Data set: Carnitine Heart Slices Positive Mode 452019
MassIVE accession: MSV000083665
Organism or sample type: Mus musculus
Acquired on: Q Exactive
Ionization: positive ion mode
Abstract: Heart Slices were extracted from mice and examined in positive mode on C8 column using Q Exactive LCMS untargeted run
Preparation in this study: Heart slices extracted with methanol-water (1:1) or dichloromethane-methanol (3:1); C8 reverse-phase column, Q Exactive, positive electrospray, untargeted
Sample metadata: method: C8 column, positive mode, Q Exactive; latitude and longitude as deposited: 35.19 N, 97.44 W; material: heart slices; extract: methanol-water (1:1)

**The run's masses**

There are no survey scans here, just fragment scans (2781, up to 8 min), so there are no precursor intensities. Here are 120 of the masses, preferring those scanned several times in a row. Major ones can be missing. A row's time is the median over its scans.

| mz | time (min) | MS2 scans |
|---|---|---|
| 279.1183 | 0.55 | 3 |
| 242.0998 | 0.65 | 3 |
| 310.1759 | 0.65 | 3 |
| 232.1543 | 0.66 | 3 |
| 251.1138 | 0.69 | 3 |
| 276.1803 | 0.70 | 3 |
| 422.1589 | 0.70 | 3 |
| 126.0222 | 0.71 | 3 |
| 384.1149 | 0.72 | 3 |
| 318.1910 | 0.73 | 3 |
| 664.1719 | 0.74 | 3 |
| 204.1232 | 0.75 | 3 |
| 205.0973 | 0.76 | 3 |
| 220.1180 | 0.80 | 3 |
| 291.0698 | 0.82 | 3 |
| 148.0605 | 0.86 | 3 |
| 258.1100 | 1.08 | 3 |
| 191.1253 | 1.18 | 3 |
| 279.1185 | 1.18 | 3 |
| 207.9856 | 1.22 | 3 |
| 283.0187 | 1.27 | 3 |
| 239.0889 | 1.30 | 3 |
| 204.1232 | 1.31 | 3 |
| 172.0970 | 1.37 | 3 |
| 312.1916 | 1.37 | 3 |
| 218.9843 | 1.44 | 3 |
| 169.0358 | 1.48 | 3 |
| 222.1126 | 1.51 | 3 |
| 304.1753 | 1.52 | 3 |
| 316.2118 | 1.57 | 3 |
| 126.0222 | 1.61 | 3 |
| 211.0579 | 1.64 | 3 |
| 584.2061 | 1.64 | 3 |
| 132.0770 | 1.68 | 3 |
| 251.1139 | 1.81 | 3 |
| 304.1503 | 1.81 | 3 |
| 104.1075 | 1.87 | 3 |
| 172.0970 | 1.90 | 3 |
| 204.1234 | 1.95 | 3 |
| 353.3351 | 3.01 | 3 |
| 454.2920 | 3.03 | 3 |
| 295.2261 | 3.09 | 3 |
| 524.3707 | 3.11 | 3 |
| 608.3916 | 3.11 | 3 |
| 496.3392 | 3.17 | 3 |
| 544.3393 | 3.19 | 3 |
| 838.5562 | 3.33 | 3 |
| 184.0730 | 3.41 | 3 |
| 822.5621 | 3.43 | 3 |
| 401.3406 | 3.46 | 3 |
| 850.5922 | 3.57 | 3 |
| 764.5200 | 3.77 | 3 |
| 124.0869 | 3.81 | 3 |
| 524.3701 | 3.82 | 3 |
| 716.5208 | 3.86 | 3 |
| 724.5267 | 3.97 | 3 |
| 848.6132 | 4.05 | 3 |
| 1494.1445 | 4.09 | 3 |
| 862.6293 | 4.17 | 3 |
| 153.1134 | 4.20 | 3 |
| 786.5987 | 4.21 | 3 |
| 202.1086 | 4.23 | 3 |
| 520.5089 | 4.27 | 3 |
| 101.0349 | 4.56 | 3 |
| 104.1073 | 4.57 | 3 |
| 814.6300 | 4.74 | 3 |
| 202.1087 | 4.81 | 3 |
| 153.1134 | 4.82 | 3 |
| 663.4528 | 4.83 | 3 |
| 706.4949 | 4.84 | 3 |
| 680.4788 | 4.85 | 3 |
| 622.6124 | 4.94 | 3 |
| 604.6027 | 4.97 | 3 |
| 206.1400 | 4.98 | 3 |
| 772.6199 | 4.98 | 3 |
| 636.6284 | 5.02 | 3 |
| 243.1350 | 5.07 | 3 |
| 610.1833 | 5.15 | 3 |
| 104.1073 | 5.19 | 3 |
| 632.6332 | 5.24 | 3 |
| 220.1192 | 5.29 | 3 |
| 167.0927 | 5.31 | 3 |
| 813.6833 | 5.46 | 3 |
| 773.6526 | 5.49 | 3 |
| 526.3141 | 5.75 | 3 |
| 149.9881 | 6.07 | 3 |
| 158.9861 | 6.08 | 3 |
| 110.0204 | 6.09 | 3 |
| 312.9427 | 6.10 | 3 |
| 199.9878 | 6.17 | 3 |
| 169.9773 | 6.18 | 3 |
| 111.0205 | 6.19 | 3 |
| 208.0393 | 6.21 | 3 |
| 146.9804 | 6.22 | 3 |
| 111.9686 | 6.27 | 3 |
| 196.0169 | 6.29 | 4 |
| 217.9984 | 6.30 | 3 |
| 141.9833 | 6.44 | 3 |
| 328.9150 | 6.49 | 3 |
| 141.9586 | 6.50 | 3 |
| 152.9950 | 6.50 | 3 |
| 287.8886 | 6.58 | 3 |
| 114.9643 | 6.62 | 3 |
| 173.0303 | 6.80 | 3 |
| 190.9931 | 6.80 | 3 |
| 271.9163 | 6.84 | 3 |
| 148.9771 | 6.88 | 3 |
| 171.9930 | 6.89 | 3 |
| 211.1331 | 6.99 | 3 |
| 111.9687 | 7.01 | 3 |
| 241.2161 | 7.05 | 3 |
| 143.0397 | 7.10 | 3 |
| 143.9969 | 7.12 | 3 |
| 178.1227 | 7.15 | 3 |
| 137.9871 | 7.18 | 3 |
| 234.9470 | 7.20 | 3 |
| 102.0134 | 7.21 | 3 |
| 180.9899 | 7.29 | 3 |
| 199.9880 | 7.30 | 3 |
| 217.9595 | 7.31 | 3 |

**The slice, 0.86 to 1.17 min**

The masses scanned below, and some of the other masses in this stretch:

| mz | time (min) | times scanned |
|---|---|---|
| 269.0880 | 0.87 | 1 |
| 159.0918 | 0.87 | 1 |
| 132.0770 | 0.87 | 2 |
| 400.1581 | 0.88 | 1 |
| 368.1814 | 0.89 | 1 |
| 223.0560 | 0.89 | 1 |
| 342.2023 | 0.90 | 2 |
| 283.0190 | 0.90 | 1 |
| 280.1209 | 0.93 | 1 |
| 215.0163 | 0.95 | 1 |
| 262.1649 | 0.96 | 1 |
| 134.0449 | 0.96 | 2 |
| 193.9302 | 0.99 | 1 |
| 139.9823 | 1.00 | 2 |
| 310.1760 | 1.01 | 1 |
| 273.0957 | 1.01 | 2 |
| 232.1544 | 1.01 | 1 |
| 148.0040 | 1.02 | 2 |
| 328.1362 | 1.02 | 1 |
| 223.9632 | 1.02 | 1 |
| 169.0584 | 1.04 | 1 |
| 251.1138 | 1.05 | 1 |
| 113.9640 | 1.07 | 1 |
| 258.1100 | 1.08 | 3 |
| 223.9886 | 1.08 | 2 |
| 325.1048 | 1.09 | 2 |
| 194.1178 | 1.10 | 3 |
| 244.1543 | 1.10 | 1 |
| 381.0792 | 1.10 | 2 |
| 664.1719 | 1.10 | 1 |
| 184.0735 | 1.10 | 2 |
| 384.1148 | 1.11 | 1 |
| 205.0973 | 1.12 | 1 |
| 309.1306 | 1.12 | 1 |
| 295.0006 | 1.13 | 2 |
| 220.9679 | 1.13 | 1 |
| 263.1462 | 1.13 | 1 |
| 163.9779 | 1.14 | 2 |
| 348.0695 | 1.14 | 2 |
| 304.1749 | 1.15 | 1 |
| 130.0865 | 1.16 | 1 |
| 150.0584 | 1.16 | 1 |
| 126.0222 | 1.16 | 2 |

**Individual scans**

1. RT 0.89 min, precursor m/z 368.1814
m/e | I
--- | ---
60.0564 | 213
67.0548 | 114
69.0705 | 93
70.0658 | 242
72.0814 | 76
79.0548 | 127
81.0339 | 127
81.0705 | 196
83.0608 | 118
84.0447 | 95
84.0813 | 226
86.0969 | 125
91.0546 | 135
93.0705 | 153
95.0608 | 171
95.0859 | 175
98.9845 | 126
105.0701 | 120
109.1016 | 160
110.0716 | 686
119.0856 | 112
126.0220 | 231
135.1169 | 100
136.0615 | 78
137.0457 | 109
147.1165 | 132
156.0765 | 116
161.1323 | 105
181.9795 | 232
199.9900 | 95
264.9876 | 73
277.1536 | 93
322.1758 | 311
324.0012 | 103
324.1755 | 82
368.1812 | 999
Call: Candidate ion formulas, none certain: C17H26N3O6+, score 0.80. The first would be C17H25N3O6 as [M+H]+. If C17H26N3O6+: assigned product ions: 322.1758 C16H24N3O4+, 161.1323 C12H17+, 156.0765 C6H10N3O2+, 147.1165 C11H15+, 137.0457 C4H9O5+, 136.0615 C4H10NO4+, 135.1169 C10H15+, 119.0856 C9H11+, 110.0716 C5H8N3+, 109.1016 C8H13+, 105.0701 C8H9+, 95.0859 C7H11+, 95.0608 C5H7N2+, 93.0705 C7H9+, 91.0546 C7H7+, 86.0969 C5H12N+, 84.0813 C5H10N+, 84.0447 C4H6NO+, 83.0608 C4H7N2+, 81.0705 C6H9+, 81.0339 C5H5O+, 79.0548 C6H7+, 72.0814 C4H10N+, 70.0658 C4H8N+, 69.0705 C5H9+, 67.0548 C5H7+.

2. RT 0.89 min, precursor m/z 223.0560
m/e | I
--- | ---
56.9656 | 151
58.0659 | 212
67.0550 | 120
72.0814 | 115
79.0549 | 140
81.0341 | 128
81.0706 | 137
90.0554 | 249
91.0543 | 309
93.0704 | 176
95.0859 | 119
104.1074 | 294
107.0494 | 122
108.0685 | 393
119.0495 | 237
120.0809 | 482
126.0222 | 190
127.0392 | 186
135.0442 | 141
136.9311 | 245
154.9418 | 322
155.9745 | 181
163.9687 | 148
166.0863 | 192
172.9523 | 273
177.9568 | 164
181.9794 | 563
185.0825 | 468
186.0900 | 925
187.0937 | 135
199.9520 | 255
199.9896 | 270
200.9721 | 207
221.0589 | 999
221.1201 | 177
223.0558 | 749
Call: Small ions: 93.0704 C7H9+, 91.0543 C7H7+, 90.0554 C3H8NO2+, 81.0706 C6H9+, 81.0341 C5H5O+, 79.0549 C6H7+, 67.0550 C5H7+, 58.0659 C3H8N+.

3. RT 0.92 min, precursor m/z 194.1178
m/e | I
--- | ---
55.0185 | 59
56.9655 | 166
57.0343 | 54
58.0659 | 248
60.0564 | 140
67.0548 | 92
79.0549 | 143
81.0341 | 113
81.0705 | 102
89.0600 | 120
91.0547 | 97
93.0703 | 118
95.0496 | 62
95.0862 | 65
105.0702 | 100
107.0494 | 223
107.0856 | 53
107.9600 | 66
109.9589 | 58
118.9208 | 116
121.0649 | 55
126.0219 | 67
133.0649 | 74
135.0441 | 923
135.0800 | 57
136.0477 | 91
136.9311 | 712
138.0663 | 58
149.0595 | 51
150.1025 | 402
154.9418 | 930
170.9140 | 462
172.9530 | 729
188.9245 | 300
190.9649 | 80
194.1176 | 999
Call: Ion C11H16NO2+, likely [M+H]+ of C11H15NO2; structure open.

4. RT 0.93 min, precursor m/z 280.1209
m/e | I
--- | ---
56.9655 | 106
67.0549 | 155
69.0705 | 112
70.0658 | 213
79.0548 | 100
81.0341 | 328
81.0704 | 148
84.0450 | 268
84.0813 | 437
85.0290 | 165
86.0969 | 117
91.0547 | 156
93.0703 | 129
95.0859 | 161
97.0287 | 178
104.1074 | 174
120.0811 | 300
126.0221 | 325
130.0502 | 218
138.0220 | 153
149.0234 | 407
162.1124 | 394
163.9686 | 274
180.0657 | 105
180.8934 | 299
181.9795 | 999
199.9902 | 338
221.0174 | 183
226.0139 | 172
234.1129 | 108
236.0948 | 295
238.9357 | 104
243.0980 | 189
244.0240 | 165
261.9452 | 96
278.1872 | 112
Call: Small ions: 130.0502 C5H8NO3+, 120.0811 C8H10N+, 104.1074 C5H14NO+, 95.0859 C7H11+, 93.0703 C7H9+, 91.0547 C7H7+, 86.0969 C5H12N+, 85.0290 C4H5O2+, 84.0813 C5H10N+, 84.0450 C4H6NO+, 81.0704 C6H9+, 81.0341 C5H5O+, 79.0548 C6H7+, 70.0658 C4H8N+, 69.0705 C5H9+, 67.0549 C5H7+.

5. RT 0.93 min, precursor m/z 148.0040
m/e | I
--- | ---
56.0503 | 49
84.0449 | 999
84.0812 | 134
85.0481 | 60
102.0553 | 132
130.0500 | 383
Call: Composition C2H7NNaO3S+; not identified further. This ion alone may not settle the call. Some main peaks are unassigned, so the spectrum may be mixed.

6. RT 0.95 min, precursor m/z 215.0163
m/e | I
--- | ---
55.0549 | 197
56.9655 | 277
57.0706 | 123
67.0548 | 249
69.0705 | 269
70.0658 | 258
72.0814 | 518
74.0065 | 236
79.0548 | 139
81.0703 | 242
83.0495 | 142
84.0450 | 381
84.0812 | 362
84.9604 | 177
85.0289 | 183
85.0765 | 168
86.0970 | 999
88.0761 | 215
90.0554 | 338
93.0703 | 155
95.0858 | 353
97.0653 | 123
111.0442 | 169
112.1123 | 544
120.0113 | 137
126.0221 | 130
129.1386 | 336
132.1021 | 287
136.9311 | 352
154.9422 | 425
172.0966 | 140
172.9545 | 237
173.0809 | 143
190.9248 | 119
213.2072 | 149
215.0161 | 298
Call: Small ions: 85.0289 C4H5O2+.

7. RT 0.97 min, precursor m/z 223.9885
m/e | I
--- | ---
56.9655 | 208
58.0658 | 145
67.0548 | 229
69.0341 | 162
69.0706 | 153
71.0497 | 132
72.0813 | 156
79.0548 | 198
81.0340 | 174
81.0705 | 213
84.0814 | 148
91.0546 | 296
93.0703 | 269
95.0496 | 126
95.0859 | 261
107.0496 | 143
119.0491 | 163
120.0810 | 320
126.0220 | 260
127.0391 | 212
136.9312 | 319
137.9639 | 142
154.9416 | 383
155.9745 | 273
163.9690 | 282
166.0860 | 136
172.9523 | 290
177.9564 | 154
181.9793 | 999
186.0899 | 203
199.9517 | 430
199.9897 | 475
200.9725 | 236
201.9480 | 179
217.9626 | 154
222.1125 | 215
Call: Reads as inorganic or metal-containing ion. This scan alone may not settle the call. Confidence 0.78.

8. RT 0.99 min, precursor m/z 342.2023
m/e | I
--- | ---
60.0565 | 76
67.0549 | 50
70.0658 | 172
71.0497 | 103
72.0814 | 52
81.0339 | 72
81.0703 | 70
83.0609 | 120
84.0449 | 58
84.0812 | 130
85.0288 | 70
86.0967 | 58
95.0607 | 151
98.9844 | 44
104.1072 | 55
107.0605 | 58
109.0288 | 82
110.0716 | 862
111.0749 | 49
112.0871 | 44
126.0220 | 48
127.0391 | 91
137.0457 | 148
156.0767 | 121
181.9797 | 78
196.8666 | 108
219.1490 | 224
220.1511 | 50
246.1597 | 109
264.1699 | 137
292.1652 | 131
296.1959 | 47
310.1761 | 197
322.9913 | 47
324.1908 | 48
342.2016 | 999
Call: C16H28N3O5+ fits the precursor's mass; [M+H]+ of C16H27N3O5. Structure not assigned.
Peaks:
m/z 67.0549 C5H7+
m/z 70.0658 C4H8N+
m/z 71.0497 C4H7O+
m/z 72.0814 C4H10N+
m/z 81.0339 C5H5O+
m/z 81.0703 C6H9+
m/z 83.0609 C4H7N2+
m/z 84.0449 C4H6NO+
m/z 84.0812 C5H10N+
m/z 85.0288 C4H5O2+
m/z 86.0967 C5H12N+
m/z 95.0607 C5H7N2+
m/z 104.1072 C5H14NO+
m/z 107.0605 C6H7N2+
m/z 109.0288 C6H5O2+
m/z 110.0716 C5H8N3+
m/z 112.0871 C5H10N3+
m/z 127.0391 C6H7O3+
m/z 137.0457 C4H9O5+
m/z 156.0767 C6H10N3O2+
m/z 219.1490 C13H19N2O+
m/z 246.1597 C14H20N3O+
m/z 292.1652 C15H22N3O3+
m/z 310.1761 C15H24N3O4+
m/z 342.2016 precursor

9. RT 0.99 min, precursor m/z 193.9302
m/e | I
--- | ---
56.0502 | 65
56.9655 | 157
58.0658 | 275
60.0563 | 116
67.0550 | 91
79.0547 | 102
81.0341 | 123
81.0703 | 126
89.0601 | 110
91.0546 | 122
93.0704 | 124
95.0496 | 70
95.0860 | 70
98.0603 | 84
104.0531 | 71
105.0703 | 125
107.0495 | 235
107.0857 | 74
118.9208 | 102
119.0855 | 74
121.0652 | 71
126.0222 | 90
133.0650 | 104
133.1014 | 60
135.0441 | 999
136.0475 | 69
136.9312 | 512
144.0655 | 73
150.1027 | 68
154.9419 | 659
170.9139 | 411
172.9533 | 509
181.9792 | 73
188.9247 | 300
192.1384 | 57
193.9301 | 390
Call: No annotation.

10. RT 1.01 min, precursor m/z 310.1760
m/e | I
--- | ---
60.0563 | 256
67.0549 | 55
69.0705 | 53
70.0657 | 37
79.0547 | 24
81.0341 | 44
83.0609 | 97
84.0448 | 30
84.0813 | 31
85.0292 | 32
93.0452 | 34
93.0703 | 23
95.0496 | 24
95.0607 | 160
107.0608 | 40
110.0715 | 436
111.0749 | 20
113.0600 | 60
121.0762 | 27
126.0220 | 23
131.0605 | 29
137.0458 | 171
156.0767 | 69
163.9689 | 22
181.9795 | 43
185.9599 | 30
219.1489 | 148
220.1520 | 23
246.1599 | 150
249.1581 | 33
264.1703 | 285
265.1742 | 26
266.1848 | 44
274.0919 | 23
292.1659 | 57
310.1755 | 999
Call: Best ion formula, uncertain: C15H24N3O4+. Confidence 0.72.
Peaks:
m/z 67.0549 C5H7+
m/z 69.0705 C5H9+
m/z 70.0657 C4H8N+
m/z 79.0547 C6H7+
m/z 81.0341 C5H5O+
m/z 83.0609 C4H7N2+
m/z 84.0448 C4H6NO+
m/z 84.0813 C5H10N+
m/z 85.0292 C4H5O2+
m/z 93.0452 C5H5N2+
m/z 93.0703 C7H9+
m/z 95.0496 C6H7O+
m/z 95.0607 C5H7N2+
m/z 107.0608 C6H7N2+
m/z 110.0715 C5H8N3+
m/z 113.0600 C6H9O2+
m/z 121.0762 C7H9N2+
m/z 131.0605 C8H7N2+
m/z 156.0767 C6H10N3O2+
m/z 219.1489 C13H19N2O+
m/z 246.1599 C14H20N3O+
m/z 264.1703 C14H22N3O2+
m/z 292.1659 C15H22N3O3+
m/z 310.1755 precursor

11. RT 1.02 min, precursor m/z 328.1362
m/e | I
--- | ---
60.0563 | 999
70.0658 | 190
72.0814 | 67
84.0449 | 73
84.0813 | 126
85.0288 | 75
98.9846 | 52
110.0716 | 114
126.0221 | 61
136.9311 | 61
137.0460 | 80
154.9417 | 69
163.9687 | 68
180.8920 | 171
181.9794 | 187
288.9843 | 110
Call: Best ion formula, uncertain: C13H23NNaO7+. This ion alone may not settle the call. Confidence 0.54.
Peaks:
m/z 70.0658 C4H8N+
m/z 72.0814 C4H10N+
m/z 84.0449 C4H6NO+
m/z 84.0813 C5H10N+
m/z 85.0288 C4H5O2+

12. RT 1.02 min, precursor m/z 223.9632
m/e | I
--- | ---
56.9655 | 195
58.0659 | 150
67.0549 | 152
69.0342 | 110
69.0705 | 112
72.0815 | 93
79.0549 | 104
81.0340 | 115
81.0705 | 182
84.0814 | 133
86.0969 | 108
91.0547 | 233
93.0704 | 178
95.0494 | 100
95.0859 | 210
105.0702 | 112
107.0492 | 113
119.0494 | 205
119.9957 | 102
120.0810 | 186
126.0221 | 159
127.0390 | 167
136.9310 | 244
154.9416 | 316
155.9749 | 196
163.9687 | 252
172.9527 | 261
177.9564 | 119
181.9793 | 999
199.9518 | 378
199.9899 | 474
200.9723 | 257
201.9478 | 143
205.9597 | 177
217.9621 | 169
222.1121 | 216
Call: Unknown.

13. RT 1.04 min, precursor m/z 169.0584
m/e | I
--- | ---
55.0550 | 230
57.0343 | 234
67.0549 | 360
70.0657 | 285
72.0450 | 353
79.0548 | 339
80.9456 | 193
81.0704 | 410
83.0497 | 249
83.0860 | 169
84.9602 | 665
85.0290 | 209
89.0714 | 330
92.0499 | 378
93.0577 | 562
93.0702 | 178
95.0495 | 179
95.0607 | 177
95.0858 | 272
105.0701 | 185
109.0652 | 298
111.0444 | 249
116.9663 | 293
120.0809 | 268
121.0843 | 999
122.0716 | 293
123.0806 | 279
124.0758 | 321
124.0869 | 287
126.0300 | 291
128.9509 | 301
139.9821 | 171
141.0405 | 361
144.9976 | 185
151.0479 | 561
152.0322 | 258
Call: Composition C5H10N2NaO3+; not identified further. This ion alone may not settle the call. Some main peaks are unassigned, so the spectrum may be mixed.

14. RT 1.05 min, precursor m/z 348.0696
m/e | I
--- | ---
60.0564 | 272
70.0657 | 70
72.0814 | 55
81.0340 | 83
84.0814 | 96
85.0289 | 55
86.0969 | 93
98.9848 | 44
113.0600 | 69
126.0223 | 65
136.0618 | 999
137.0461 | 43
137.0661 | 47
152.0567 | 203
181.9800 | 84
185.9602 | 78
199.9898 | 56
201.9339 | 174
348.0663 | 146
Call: Tentatively adenosine 5'-monophosphate, Nc1ncnc2c1ncn2C1OC(COP(=O)(O)O)C(O)C1O (C10H14N5O7P, [M+H]+). Confidence 0.61. Class: Purine nucleotides.
Chance of each structure for C10H14N5O7P [M+H]+:
adenosine 5'-monophosphate, Nc1ncnc2c1ncn2C1OC(COP(=O)(O)O)C(O)C1O (0.61)
2'-Adenylic acid, Nc1ncnc2c1ncn2C1OC(CO)C(O)C1OP(=O)(O)O (0.06)
3'-AMP, Nc1ncnc2c1ncn2C1OC(CO)C(OP(=O)(O)O)C1O (0.05)
not listed (0.28)
Peaks:
m/z 70.0657 C4H8N+
m/z 72.0814 C4H10N+
m/z 81.0340 C5H5O+
m/z 84.0814 C5H10N+
m/z 85.0289 C4H5O2+
m/z 86.0969 C5H12N+
m/z 98.9848 H4O4P+
m/z 113.0600 C6H9O2+
m/z 137.0461 C5H5N4O+

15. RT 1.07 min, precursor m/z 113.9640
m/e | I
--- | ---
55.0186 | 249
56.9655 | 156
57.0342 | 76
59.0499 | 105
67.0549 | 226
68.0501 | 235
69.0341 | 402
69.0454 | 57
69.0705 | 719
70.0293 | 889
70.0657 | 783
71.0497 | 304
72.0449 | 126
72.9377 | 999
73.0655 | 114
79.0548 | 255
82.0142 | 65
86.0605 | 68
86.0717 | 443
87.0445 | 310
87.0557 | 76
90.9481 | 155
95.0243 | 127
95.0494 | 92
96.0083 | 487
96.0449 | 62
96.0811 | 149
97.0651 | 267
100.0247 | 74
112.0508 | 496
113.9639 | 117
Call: Not annotated.

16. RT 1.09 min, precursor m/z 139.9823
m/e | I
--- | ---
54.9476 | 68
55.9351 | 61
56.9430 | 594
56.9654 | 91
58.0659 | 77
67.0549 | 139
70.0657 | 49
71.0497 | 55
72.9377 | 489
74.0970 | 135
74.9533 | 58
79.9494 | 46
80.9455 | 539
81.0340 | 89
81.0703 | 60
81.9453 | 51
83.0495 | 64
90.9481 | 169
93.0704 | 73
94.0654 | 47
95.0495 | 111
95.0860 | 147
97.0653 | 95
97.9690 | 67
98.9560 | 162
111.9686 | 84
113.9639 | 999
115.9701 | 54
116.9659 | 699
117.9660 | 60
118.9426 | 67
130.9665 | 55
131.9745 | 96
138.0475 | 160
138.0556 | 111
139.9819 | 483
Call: Reads as inorganic or metal-containing ion. Confidence 0.80.

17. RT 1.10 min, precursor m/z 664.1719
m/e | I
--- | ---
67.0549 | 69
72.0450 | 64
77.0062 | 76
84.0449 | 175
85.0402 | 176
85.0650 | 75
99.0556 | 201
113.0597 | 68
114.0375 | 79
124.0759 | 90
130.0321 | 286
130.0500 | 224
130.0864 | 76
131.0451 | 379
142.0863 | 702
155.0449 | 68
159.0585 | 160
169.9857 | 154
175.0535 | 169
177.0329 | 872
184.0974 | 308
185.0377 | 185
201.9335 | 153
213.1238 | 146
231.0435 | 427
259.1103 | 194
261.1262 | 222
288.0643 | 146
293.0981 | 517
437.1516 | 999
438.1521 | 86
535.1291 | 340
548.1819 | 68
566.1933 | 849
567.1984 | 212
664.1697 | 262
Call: Small ions: 155.0449 C6H7N2O3+, 130.0500 C5H8NO3+, 99.0556 C4H7N2O+, 85.0650 C5H9O+, 85.0402 C3H5N2O+, 84.0449 C4H6NO+, 72.0450 C3H6NO+, 67.0549 C5H7+.

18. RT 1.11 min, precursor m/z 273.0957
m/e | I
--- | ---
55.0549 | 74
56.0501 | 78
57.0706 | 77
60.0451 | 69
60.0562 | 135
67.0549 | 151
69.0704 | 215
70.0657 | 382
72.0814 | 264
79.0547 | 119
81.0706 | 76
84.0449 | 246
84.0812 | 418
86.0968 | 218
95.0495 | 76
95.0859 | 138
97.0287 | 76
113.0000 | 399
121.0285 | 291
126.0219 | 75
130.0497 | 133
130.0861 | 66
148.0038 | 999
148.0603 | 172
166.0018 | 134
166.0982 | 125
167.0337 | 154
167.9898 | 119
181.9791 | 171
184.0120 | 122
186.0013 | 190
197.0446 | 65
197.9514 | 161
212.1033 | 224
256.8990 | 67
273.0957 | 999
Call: Best ion formula, uncertain: C11H14N4NaO3+. This ion alone may not settle the call. Confidence 0.66.
Peaks:
m/z 55.0549 C4H7+
m/z 56.0501 C3H6N+
m/z 57.0706 C4H9+
m/z 60.0451 C2H6NO+
m/z 67.0549 C5H7+
m/z 69.0704 C5H9+
m/z 70.0657 C4H8N+
m/z 72.0814 C4H10N+
m/z 79.0547 C6H7+
m/z 81.0706 C6H9+
m/z 84.0449 C4H6NO+
m/z 84.0812 C5H10N+
m/z 86.0968 C5H12N+
m/z 95.0495 C6H7O+
m/z 95.0859 C7H11+
m/z 97.0287 C5H5O2+
m/z 121.0285 C7H5O2+
m/z 130.0497 C5H8NO3+
m/z 130.0861 C6H12NO2+
m/z 166.0982 C8H12N3O+
m/z 167.0337 C7H4N4Na+
m/z 197.0446 C8H6N4NaO+
m/z 273.0957 precursor

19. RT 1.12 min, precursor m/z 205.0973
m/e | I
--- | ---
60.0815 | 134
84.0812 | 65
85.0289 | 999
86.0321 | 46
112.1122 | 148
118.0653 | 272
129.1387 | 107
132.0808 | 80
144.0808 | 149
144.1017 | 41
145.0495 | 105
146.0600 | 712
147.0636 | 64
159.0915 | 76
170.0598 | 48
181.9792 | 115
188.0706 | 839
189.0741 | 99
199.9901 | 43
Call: Likely Tryptophan, NC(Cc1c[nH]c2ccccc12)C(=O)O (C11H12N2O2, [M+H]+). Confidence 0.82. Class: Indoles and derivatives.
Chance of each structure for C11H12N2O2 [M+H]+:
Tryptophan, NC(Cc1c[nH]c2ccccc12)C(=O)O (0.82)
not listed (0.18)
Peaks:
m/z 84.0812 C5H10N+
m/z 85.0289 C4H5O2+
m/z 118.0653 C8H8N+ from *c1c[nH]c2ccccc12
m/z 132.0808 C9H10N+ from *Cc1c[nH]c2ccccc12
m/z 144.0808 C10H10N+
m/z 146.0600 C9H8NO+
m/z 159.0915 C10H11N2+ tryptophan immonium
m/z 170.0598 C11H8NO+
m/z 188.0706 C11H10NO2+

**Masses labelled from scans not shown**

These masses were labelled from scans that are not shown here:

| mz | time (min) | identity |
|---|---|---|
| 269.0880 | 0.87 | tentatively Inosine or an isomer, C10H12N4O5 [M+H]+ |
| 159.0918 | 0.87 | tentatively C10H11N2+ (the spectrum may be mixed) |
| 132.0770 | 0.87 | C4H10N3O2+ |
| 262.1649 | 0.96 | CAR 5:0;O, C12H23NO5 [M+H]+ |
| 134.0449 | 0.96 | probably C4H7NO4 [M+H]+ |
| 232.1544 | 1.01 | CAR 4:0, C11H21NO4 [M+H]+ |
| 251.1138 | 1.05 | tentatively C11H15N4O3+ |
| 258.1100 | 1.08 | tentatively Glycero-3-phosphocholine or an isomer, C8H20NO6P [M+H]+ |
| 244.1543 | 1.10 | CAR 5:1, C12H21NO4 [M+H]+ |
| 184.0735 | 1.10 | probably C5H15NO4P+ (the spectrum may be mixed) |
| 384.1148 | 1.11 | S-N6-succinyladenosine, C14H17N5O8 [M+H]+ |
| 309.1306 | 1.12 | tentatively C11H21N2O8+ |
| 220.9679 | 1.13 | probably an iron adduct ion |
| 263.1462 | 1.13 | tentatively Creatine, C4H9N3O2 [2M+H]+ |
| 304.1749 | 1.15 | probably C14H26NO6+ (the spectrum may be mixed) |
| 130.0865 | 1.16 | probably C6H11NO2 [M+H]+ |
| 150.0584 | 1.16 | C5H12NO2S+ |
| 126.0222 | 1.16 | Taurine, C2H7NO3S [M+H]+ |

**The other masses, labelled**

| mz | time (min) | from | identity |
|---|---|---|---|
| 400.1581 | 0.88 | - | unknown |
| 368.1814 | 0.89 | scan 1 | unknown |
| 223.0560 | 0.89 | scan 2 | unknown |
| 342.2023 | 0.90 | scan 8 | probably C16H27N3O5 [M+H]+ |
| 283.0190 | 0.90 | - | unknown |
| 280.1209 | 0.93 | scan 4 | unknown |
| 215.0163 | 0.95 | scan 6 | unknown |
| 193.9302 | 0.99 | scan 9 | unknown |
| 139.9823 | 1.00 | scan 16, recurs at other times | probably an inorganic or metal-containing ion (perhaps background, or a peak's tail) |
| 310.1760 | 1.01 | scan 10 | tentatively C15H24N3O4+ |
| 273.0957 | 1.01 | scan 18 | tentatively C11H14N4NaO3+ |
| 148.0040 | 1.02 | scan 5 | probably C2H7NNaO3S+ (the spectrum may be mixed) |
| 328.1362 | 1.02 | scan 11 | tentatively C13H23NNaO7+ |
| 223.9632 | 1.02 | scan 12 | unknown |
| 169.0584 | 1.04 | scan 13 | probably C5H10N2NaO3+ (the spectrum may be mixed) |
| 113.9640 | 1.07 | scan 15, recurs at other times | unknown (perhaps background, or a peak's tail) |
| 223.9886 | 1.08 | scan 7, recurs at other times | probably an inorganic or metal-containing ion (perhaps background, or a peak's tail) |
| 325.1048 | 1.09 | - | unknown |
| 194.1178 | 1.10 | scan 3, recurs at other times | probably C11H15NO2 [M+H]+ (perhaps background, or a peak's tail) |
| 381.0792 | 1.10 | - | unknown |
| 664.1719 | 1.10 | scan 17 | unknown |
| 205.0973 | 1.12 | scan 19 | likely Tryptophan, C11H12N2O2 [M+H]+ |
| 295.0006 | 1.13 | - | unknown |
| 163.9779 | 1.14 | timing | probably [M+K]+ of the molecule that gives 126.0222 (Taurine) |
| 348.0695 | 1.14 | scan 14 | tentatively adenosine 5'-monophosphate, C10H14N5O7P [M+H]+ |

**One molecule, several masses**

- At 1.16 min, 2 masses probably come from one molecule, Taurine (C2H7NO3S): 126.0222 [M+H]+ and 163.9779 [M+K]+.